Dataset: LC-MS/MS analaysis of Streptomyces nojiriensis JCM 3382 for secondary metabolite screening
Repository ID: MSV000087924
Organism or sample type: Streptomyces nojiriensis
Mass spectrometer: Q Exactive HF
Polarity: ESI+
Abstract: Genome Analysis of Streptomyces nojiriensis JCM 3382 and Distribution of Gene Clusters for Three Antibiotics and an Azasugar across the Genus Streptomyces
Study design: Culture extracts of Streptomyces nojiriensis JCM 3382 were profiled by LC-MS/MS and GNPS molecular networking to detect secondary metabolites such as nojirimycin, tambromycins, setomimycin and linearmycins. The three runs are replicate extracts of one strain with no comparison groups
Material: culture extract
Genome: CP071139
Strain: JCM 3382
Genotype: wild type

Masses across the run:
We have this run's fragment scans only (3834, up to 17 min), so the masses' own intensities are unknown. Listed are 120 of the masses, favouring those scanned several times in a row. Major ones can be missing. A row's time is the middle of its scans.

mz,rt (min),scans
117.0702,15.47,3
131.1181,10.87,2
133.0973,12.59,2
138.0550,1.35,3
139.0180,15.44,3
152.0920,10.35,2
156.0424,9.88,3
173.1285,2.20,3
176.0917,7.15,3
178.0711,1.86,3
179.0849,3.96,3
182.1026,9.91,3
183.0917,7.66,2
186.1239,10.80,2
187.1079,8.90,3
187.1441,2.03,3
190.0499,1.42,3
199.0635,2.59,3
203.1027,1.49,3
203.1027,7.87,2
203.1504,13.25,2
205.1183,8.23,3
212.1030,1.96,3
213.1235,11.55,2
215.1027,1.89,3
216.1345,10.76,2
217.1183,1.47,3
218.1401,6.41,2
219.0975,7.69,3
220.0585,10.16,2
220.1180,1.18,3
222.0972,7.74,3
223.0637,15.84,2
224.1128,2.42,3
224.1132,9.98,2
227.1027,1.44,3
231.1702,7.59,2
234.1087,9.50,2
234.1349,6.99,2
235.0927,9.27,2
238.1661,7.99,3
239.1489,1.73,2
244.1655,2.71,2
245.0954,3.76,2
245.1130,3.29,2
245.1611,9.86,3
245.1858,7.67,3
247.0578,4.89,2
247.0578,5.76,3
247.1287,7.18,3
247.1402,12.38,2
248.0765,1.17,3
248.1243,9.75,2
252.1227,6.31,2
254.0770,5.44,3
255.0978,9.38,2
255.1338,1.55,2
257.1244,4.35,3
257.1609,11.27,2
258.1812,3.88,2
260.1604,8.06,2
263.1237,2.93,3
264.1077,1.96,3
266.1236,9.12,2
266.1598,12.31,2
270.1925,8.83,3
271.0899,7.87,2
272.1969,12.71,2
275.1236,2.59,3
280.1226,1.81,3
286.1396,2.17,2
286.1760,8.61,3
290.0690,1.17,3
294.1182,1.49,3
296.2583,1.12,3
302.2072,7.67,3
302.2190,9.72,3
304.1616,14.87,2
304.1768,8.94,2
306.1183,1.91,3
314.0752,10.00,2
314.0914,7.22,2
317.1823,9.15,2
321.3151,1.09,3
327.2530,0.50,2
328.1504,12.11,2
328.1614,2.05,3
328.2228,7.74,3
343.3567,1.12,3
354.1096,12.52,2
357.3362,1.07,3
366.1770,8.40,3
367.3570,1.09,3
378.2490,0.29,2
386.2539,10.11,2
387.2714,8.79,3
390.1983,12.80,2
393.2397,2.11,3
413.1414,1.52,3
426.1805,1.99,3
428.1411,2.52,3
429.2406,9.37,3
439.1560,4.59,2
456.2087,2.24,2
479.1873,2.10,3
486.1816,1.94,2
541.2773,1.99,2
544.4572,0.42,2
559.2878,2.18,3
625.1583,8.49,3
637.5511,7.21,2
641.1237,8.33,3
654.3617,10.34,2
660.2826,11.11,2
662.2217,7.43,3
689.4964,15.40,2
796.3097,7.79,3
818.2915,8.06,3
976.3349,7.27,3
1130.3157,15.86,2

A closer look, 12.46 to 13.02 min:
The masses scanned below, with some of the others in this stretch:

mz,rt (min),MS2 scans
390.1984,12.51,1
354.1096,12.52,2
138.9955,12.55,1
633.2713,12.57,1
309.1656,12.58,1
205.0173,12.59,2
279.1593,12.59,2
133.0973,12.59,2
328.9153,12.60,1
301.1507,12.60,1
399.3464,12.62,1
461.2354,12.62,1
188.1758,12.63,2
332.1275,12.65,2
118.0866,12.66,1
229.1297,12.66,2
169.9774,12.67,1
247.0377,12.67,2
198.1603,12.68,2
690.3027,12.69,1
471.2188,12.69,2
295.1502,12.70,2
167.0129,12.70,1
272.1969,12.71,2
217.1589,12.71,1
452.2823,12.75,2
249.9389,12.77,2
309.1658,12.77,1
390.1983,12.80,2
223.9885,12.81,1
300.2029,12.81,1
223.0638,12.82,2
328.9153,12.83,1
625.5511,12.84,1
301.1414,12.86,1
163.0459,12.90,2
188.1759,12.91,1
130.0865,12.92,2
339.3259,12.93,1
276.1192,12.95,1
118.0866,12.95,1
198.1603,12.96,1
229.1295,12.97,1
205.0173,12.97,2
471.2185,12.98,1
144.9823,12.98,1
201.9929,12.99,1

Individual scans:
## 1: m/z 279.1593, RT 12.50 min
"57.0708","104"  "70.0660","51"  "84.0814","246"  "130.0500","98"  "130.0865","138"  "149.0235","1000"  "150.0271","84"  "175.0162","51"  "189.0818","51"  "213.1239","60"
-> By mass alone: 130.0865 C6H12NO2+, 84.0814 C5H10N+. Often a marker: 84.0814 (lysine or pipecolate immonium); isomers are possible.

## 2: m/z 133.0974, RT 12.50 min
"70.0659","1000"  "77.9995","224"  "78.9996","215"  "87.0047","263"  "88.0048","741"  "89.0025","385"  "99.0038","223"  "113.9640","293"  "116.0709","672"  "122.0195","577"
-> Likely formula C5H12N2O2 ([M+H]+, ion C5H13N2O2+). Much of the strong signal is not assigned to this ion.

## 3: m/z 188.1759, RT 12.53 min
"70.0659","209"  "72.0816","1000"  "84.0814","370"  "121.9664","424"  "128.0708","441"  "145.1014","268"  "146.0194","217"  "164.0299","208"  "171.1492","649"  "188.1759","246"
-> Likely formula C9H21N3O ([M+H]+, ion C9H22N3O+). Much of the strong signal is not assigned to this ion.

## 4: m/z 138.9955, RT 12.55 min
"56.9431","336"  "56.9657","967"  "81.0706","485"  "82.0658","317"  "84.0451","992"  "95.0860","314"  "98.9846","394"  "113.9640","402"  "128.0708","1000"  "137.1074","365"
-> No annotation.

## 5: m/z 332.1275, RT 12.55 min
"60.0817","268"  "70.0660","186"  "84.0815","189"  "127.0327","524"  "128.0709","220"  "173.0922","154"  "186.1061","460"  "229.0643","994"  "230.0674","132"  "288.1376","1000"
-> Best ion formula, uncertain: C13H22N3O5S+. Confidence 0.78.
Peak assignments:
- 288.1376 = C12H22N3O3S+ (CO2 lost)
- 229.0643 = C9H13N2O3S+ (C4H9NO2 lost)
- 186.1061 = C8H16N3S+ (C5H6O5 lost)
- 173.0922 = C7H13N2O3+ (C6H9NO2S lost)
- 128.0709 = C6H10NO2+
- 127.0327 = C5H7N2S+
- 84.0815 = C5H10N+
- 70.0660 = C4H8N+
- 60.0817 = C3H10N+

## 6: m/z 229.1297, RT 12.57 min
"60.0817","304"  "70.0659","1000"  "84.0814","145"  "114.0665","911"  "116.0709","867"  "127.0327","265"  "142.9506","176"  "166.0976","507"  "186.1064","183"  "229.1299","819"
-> Tentatively CC1NC(=NCCCC(N)C(=O)O)N=C1O (C9H16N4O3, [M+H]+). Confidence 0.68.
Possible structures for C9H16N4O3 [M+H]+ (probability):
- CC1NC(=NCCCC(N)C(=O)O)N=C1O: 0.68
- Cc1[nH]c(NC(CCCN)C(=O)O)nc1O: 0.03
- none of these: 0.29
Peak assignments:
- 229.1299 = C9H17N4O3+ precursor
- 166.0976 = C8H12N3O+ (CH5NO2 lost)
- 116.0709 = C5H10NO2+ (C4H7N3O lost)
- 114.0665 = C4H8N3O+ (C5H9NO2 lost)
- 84.0814 = C5H10N+ (C4H7N3O3 lost)
- 70.0659 = C4H8N+ (C5H9N3O3 lost)
- 60.0817 = C3H10N+ (C6H7N3O3 lost)

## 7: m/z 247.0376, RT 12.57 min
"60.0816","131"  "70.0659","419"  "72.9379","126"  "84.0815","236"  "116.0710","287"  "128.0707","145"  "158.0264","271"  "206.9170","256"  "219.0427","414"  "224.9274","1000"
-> Mass differences fit CO to 219.0427. By mass alone: 128.0707 C6H10NO2+, 116.0710 C5H10NO2+, 84.0815 C5H10N+. Often a marker: 84.0815 (lysine or pipecolate immonium); isomers are possible.

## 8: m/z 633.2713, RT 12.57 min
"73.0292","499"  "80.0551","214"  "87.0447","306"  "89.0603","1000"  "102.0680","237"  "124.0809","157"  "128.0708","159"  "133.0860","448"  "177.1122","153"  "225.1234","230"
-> By mass alone: 133.0860 C6H13O3+, 128.0708 C6H10NO2+, 89.0603 C4H9O2+, 87.0447 C4H7O2+. Often a marker: 133.0860 (polyethylene glycol unit), 89.0603 (polyethylene glycol unit); isomers are possible.

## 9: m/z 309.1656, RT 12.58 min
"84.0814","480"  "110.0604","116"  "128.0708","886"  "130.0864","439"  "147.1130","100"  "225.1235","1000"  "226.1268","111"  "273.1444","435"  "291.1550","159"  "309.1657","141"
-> C12H24N2O7, seen as [M+H]+. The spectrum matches fructosyl-lysine, NC(CCCCNCC(=O)C(O)C(O)C(O)CO)C(=O)O (MSI level 2).
Peak assignments:
- 309.1657 = C12H25N2O7+ precursor
- 291.1550 = C12H23N2O6+ (H2O lost)
- 273.1444 = C12H21N2O5+ (2 H2O lost)
- 225.1235 = C11H17N2O3+
- 147.1130 = C6H15N2O2+ (piece *NCCCCC(N)C(=O)O)
- 130.0864 = C6H12NO2+ (piece *CCCCC(N)C(=O)O)
- 128.0708 = C6H10NO2+ (C6H15NO5 lost)
- 110.0604 = C6H8NO+
- 84.0814 = C5H10N+

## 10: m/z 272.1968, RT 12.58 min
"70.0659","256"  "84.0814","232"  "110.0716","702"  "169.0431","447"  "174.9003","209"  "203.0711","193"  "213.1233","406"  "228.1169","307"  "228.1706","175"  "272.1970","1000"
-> Best ion formula, uncertain: C13H26N3O3+. The call may need more than this one scan. Confidence 0.72.
Peak assignments:
- 272.1970 = C13H26N3O3+ precursor
- 228.1706 = C11H22N3O2+ (C2H4O lost)
- 213.1233 = C10H17N2O3+ (C3H9N lost)
- 110.0716 = C5H8N3+ (C8H18O3 lost)
- 84.0814 = C5H10N+ (C8H16N2O3 lost)
- 70.0659 = C4H8N+

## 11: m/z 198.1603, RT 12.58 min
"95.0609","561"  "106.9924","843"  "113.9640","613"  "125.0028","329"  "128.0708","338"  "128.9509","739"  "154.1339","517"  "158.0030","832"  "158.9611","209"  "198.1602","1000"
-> By mass alone: 154.1339 C8H16N3+, 95.0609 C5H7N2+.

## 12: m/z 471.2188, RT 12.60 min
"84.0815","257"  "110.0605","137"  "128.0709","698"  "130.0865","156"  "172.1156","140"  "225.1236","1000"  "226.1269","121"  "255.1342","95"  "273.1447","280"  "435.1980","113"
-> Composition C18H35N2O12+; not identified further. Confidence 0.98.
Peak assignments:
- 435.1980 = C18H31N2O10+ (2 H2O lost)
- 273.1447 = C12H21N2O5+ (C6H14O7 lost)
- 255.1342 = C12H19N2O4+
- 225.1236 = C11H17N2O3+
- 130.0865 = C6H12NO2+
- 128.0709 = C6H10NO2+
- 110.0605 = C6H8NO+
- 84.0815 = C5H10N+

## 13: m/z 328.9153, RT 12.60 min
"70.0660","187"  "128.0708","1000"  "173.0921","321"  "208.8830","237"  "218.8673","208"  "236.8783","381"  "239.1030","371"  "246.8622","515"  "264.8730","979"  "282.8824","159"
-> By mass alone: 128.0708 C6H10NO2+.

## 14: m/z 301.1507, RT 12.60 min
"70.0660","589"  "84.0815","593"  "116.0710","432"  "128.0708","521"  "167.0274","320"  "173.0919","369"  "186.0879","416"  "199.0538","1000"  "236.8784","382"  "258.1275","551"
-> Likely formula C12H20N4O5 ([M+H]+, ion C12H21N4O5+). Confidence 0.79.
Peak assignments:
- 186.0879 = C7H12N3O3+ (C5H9NO2 lost)
- 173.0919 = C7H13N2O3+ (C5H8N2O2 lost)
- 128.0708 = C6H10NO2+ (C6H11N3O3 lost)
- 116.0710 = C5H10NO2+ (C7H11N3O3 lost)
- 84.0815 = C5H10N+
- 70.0660 = C4H8N+

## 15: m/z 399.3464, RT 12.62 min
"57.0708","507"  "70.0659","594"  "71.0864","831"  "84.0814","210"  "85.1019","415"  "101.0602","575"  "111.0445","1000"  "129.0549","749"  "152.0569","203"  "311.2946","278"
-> By mass alone: 129.0549 C6H9O3+, 111.0445 C6H7O2+, 101.0602 C5H9O2+, 85.1019 C6H13+, 84.0814 C5H10N+. Often a marker: 84.0814 (lysine or pipecolate immonium); isomers are possible.

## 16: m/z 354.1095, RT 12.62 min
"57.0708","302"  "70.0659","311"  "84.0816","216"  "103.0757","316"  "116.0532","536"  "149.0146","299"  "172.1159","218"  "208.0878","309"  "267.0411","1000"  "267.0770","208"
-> Best ion formula, uncertain: C13H21N3NaO5S+. This ion alone may not settle the call. Confidence 0.74.
Peak assignments:
- 267.0411 = C9H12N2NaO4S+ (C4H9NO lost)
- 208.0878 = C8H15N3NaS+ (C5H6O5 lost)
- 172.1159 = C9H18NS+ (C4H3N2NaO5 lost)
- 149.0146 = C5H6N2NaS+
- 116.0532 = C5H10NS+
- 103.0757 = C5H11O2+
- 84.0816 = C5H10N+
- 70.0659 = C4H8N+
- 57.0708 = C4H9+

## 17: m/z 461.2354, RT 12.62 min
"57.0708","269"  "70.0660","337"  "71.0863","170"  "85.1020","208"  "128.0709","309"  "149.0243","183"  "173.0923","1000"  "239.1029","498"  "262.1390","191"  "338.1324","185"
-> By mass alone: 173.0923 C7H13N2O3+, 128.0709 C6H10NO2+.

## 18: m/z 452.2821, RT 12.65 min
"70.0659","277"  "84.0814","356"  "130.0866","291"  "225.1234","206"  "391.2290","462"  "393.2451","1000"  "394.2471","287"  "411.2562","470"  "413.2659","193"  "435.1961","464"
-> By mass alone: 130.0866 C6H12NO2+, 84.0814 C5H10N+. Often a marker: 84.0814 (lysine or pipecolate immonium); isomers are possible.

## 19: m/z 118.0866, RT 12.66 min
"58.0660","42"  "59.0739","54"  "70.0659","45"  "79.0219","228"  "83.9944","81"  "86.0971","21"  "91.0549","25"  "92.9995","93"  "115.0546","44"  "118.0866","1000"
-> Best ion formula, uncertain: C5H12NO2+.

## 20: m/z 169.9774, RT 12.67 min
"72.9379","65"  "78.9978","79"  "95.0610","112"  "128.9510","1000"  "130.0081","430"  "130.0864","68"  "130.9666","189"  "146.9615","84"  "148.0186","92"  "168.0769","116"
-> Likely inorganic or metal-containing ion. Confidence 0.80.

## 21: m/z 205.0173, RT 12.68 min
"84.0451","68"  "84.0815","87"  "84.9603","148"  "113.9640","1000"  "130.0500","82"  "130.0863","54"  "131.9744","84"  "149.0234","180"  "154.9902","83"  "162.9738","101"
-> Not annotated.

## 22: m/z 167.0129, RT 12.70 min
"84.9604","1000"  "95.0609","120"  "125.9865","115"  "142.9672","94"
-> Likely inorganic or metal-containing ion. Confidence 0.80.

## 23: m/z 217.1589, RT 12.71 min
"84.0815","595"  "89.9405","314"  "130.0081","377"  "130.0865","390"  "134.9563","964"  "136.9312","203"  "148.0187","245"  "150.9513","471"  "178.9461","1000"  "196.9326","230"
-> Not annotated.

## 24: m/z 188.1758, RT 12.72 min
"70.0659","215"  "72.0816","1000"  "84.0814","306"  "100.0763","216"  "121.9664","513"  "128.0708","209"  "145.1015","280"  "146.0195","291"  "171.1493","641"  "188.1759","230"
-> Likely formula C9H21N3O ([M+H]+, ion C9H22N3O+). Much of the strong signal is not assigned to this ion.

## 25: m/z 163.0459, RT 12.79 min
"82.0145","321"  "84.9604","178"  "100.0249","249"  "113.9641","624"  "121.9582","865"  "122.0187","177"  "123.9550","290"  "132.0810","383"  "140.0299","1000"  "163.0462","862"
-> Unknown.

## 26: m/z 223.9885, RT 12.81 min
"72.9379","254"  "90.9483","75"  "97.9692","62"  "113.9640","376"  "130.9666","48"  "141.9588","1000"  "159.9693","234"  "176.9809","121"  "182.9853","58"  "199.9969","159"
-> Likely inorganic or metal-containing ion. Confidence 0.80.

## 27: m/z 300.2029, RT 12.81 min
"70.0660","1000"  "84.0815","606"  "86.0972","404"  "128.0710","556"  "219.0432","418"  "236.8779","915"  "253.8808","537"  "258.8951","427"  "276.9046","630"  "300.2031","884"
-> No annotation.

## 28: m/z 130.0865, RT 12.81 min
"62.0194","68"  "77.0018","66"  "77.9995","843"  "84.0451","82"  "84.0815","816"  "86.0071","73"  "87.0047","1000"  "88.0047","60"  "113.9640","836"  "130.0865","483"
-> Likely formula C6H11NO2 ([M+H]+, ion C6H12NO2+). Much of the strong signal is not assigned to this ion.

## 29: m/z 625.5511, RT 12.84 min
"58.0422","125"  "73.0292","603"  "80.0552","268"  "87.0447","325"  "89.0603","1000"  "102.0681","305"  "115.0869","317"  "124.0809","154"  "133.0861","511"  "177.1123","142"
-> Best ion formula, uncertain: C37H73N2O5+. The call may need more than this one scan. Confidence 0.63.
Peak assignments:
- 115.0869 = C5H11N2O+
- 87.0447 = C4H7O2+
- 73.0292 = C3H5O2+

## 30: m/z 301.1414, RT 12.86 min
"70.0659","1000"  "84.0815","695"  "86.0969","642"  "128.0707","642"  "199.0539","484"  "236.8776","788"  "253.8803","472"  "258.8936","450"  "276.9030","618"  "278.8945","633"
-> By mass alone: 128.0707 C6H10NO2+, 86.0969 C5H12N+, 84.0815 C5H10N+. Often a marker: 86.0969 (leucine or isoleucine immonium), 84.0815 (lysine or pipecolate immonium); isomers are possible.

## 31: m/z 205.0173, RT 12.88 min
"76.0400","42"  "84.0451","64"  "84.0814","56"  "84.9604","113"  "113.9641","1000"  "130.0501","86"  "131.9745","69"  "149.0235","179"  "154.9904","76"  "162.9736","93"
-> Not annotated.

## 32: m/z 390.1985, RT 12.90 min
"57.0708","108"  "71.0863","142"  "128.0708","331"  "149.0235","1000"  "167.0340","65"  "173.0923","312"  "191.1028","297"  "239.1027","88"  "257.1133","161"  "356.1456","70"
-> [M+H]+ of C15H27N5O7; a weak lead is CC(N)C(=O)NC(CCC(=O)NC(CCCC(N)C(=O)O)C(=O)O)C(N)=O or something close to it. Confidence 0.52. Class: Carboxylic acids and derivatives.
Possible structures for C15H27N5O7 [M+H]+ (probability):
- CC(N)C(=O)NC(CCC(=O)NC(CCCC(N)C(=O)O)C(=O)O)C(N)=O: 0.40
- CC(N)C(=O)NC(CCC(=O)NC(CCCC(N)C(N)=O)C(=O)O)C(=O)O (in silico): 0.04
- none of these: 0.56
Peak assignments:
- 257.1133 = C11H17N2O5+ (C4H11N3O2 lost)
- 239.1027 = C11H15N2O4+ (C4H13N3O3 lost)
- 191.1028 = C7H15N2O4+ (C8H13N3O3 lost)
- 173.0923 = C7H13N2O3+
- 167.0340 = C8H7O4+
- 149.0235 = C8H5O3+
- 128.0708 = C6H10NO2+
- 71.0863 = C5H11+
- 57.0708 = C4H9+

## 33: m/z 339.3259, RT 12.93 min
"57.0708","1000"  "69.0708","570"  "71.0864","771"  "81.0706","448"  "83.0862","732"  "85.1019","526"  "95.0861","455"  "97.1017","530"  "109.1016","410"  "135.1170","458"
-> By mass alone: 135.1170 C10H15+, 109.1016 C8H13+, 97.1017 C7H13+, 95.0861 C7H11+, 85.1019 C6H13+, 81.0706 C6H9+.

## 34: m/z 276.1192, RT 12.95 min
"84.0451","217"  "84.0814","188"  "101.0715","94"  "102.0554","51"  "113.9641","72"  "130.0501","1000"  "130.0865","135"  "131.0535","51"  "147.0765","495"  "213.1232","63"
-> Composition C10H18N3O6+; not identified further. Confidence 1.00.
Peak assignments:
- 147.0765 = C5H11N2O3+ (C5H7NO3 lost)
- 130.0865 = C6H12NO2+ (C4H6N2O4 lost)
- 130.0501 = C5H8NO3+ (C5H10N2O3 lost)
- 102.0554 = C4H8NO2+ (C6H10N2O4 lost)
- 101.0715 = C4H9N2O+ (C6H9NO5 lost)
- 84.0814 = C5H10N+ (C5H8N2O6 lost)
- 84.0451 = C4H6NO+ (C6H12N2O5 lost)

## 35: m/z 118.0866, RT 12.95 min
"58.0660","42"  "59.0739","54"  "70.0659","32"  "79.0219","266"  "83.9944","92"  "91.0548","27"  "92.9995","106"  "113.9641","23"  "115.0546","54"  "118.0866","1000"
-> Best ion formula, uncertain: C5H12NO2+.

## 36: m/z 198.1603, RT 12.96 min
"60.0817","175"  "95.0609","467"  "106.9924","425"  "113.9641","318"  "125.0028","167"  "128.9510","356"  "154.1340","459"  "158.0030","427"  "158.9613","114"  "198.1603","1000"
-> Best ion formula, uncertain: C10H20N3O+. The call may need more than this one scan.

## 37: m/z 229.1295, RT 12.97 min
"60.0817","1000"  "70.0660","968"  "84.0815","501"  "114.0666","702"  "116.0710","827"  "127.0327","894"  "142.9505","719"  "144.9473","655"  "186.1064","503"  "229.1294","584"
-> Tentatively CC1NC(=NCCCC(N)C(=O)O)N=C1O (C9H16N4O3, [M+H]+). Confidence 0.66.
Possible structures for C9H16N4O3 [M+H]+ (probability):
- CC1NC(=NCCCC(N)C(=O)O)N=C1O: 0.66
- Cc1[nH]c(NC(CCCN)C(=O)O)nc1O: 0.03
- none of these: 0.31
Peak assignments:
- 229.1294 = C9H17N4O3+ precursor
- 116.0710 = C5H10NO2+ (C4H7N3O lost)
- 114.0666 = C4H8N3O+ (C5H9NO2 lost)
- 84.0815 = C5H10N+ (C4H7N3O3 lost)
- 70.0660 = C4H8N+ (C5H9N3O3 lost)
- 60.0817 = C3H10N+ (C6H7N3O3 lost)

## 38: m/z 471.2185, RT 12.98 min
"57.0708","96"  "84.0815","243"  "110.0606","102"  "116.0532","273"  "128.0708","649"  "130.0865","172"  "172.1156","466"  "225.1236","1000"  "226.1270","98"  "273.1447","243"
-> Composition C18H35N2O12+; not identified further. Confidence 0.93.
Peak assignments:
- 273.1447 = C12H21N2O5+ (C6H14O7 lost)
- 225.1236 = C11H17N2O3+
- 130.0865 = C6H12NO2+
- 128.0708 = C6H10NO2+
- 110.0606 = C6H8NO+
- 84.0815 = C5H10N+
- 57.0708 = C4H9+

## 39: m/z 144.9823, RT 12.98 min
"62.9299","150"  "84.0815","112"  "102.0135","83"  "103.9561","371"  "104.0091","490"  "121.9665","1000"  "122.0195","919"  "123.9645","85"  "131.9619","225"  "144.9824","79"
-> Likely iron adduct ion: FeC3H7NO2+. Confidence 0.96.

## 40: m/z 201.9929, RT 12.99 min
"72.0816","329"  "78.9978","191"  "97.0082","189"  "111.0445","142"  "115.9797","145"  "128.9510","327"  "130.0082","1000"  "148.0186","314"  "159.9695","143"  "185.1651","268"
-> Unknown.

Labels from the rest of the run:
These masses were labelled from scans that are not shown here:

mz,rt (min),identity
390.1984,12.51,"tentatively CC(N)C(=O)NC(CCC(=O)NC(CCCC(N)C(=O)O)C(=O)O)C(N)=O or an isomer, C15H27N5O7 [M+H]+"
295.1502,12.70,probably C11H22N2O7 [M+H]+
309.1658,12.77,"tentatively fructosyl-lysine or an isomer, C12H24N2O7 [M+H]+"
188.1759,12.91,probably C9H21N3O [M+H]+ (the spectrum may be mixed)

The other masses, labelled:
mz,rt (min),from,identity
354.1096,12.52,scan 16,tentatively C13H21N3NaO5S+
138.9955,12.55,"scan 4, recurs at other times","unknown (perhaps background, or a peak's tail)"
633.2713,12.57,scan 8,unknown
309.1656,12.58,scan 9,"putatively fructosyl-lysine, C12H24N2O7 [M+H]+"
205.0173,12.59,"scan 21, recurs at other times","unknown (perhaps background, or a peak's tail)"
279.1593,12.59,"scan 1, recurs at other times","unknown (perhaps background, or a peak's tail)"
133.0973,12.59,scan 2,probably C5H12N2O2 [M+H]+ (the spectrum may be mixed)
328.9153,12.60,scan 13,unknown
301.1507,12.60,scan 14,probably C12H20N4O5 [M+H]+
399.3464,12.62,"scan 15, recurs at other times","unknown (perhaps background, or a peak's tail)"
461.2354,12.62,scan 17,unknown
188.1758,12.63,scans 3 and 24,probably C9H21N3O [M+H]+ (the spectrum may be mixed)
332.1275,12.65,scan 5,tentatively C13H22N3O5S+
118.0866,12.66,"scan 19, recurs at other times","tentatively C5H12NO2+ (perhaps background, or a peak's tail)"
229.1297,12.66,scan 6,"tentatively CC1NC(=NCCCC(N)C(=O)O)N=C1O, C9H16N4O3 [M+H]+"
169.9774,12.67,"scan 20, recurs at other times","probably an inorganic or metal-containing ion (perhaps background, or a peak's tail)"
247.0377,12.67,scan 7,unknown
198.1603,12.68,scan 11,unknown
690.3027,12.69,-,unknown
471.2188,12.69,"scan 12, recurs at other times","C18H35N2O12+ (perhaps background, or a peak's tail)"
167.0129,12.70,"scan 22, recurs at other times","probably an inorganic or metal-containing ion (perhaps background, or a peak's tail)"
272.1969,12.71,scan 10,tentatively C13H26N3O3+
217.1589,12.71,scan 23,unknown
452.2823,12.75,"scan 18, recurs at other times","unknown (perhaps background, or a peak's tail)"
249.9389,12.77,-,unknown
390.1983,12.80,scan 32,"tentatively CC(N)C(=O)NC(CCC(=O)NC(CCCC(N)C(=O)O)C(=O)O)C(N)=O or an isomer, C15H27N5O7 [M+H]+"
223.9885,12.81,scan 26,probably an inorganic or metal-containing ion
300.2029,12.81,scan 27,unknown
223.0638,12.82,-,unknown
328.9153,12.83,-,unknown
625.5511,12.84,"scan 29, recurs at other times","tentatively C37H73N2O5+ (perhaps background, or a peak's tail)"
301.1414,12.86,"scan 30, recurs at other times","unknown (perhaps background, or a peak's tail)"
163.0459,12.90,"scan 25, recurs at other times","unknown (perhaps background, or a peak's tail)"
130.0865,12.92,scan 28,probably C6H11NO2 [M+H]+ (the spectrum may be mixed)
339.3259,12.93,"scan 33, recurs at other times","unknown (perhaps background, or a peak's tail)"
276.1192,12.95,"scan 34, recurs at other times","C10H18N3O6+ (perhaps background, or a peak's tail)"
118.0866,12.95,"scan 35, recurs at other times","tentatively C5H12NO2+ (perhaps background, or a peak's tail)"
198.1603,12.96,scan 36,tentatively C10H20N3O+
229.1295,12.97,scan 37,"tentatively CC1NC(=NCCCC(N)C(=O)O)N=C1O, C9H16N4O3 [M+H]+"
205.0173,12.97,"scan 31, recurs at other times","unknown (perhaps background, or a peak's tail)"
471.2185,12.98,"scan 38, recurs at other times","C18H35N2O12+ (perhaps background, or a peak's tail)"
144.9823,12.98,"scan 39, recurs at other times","probably an iron adduct ion (perhaps background, or a peak's tail)"
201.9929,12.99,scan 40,unknown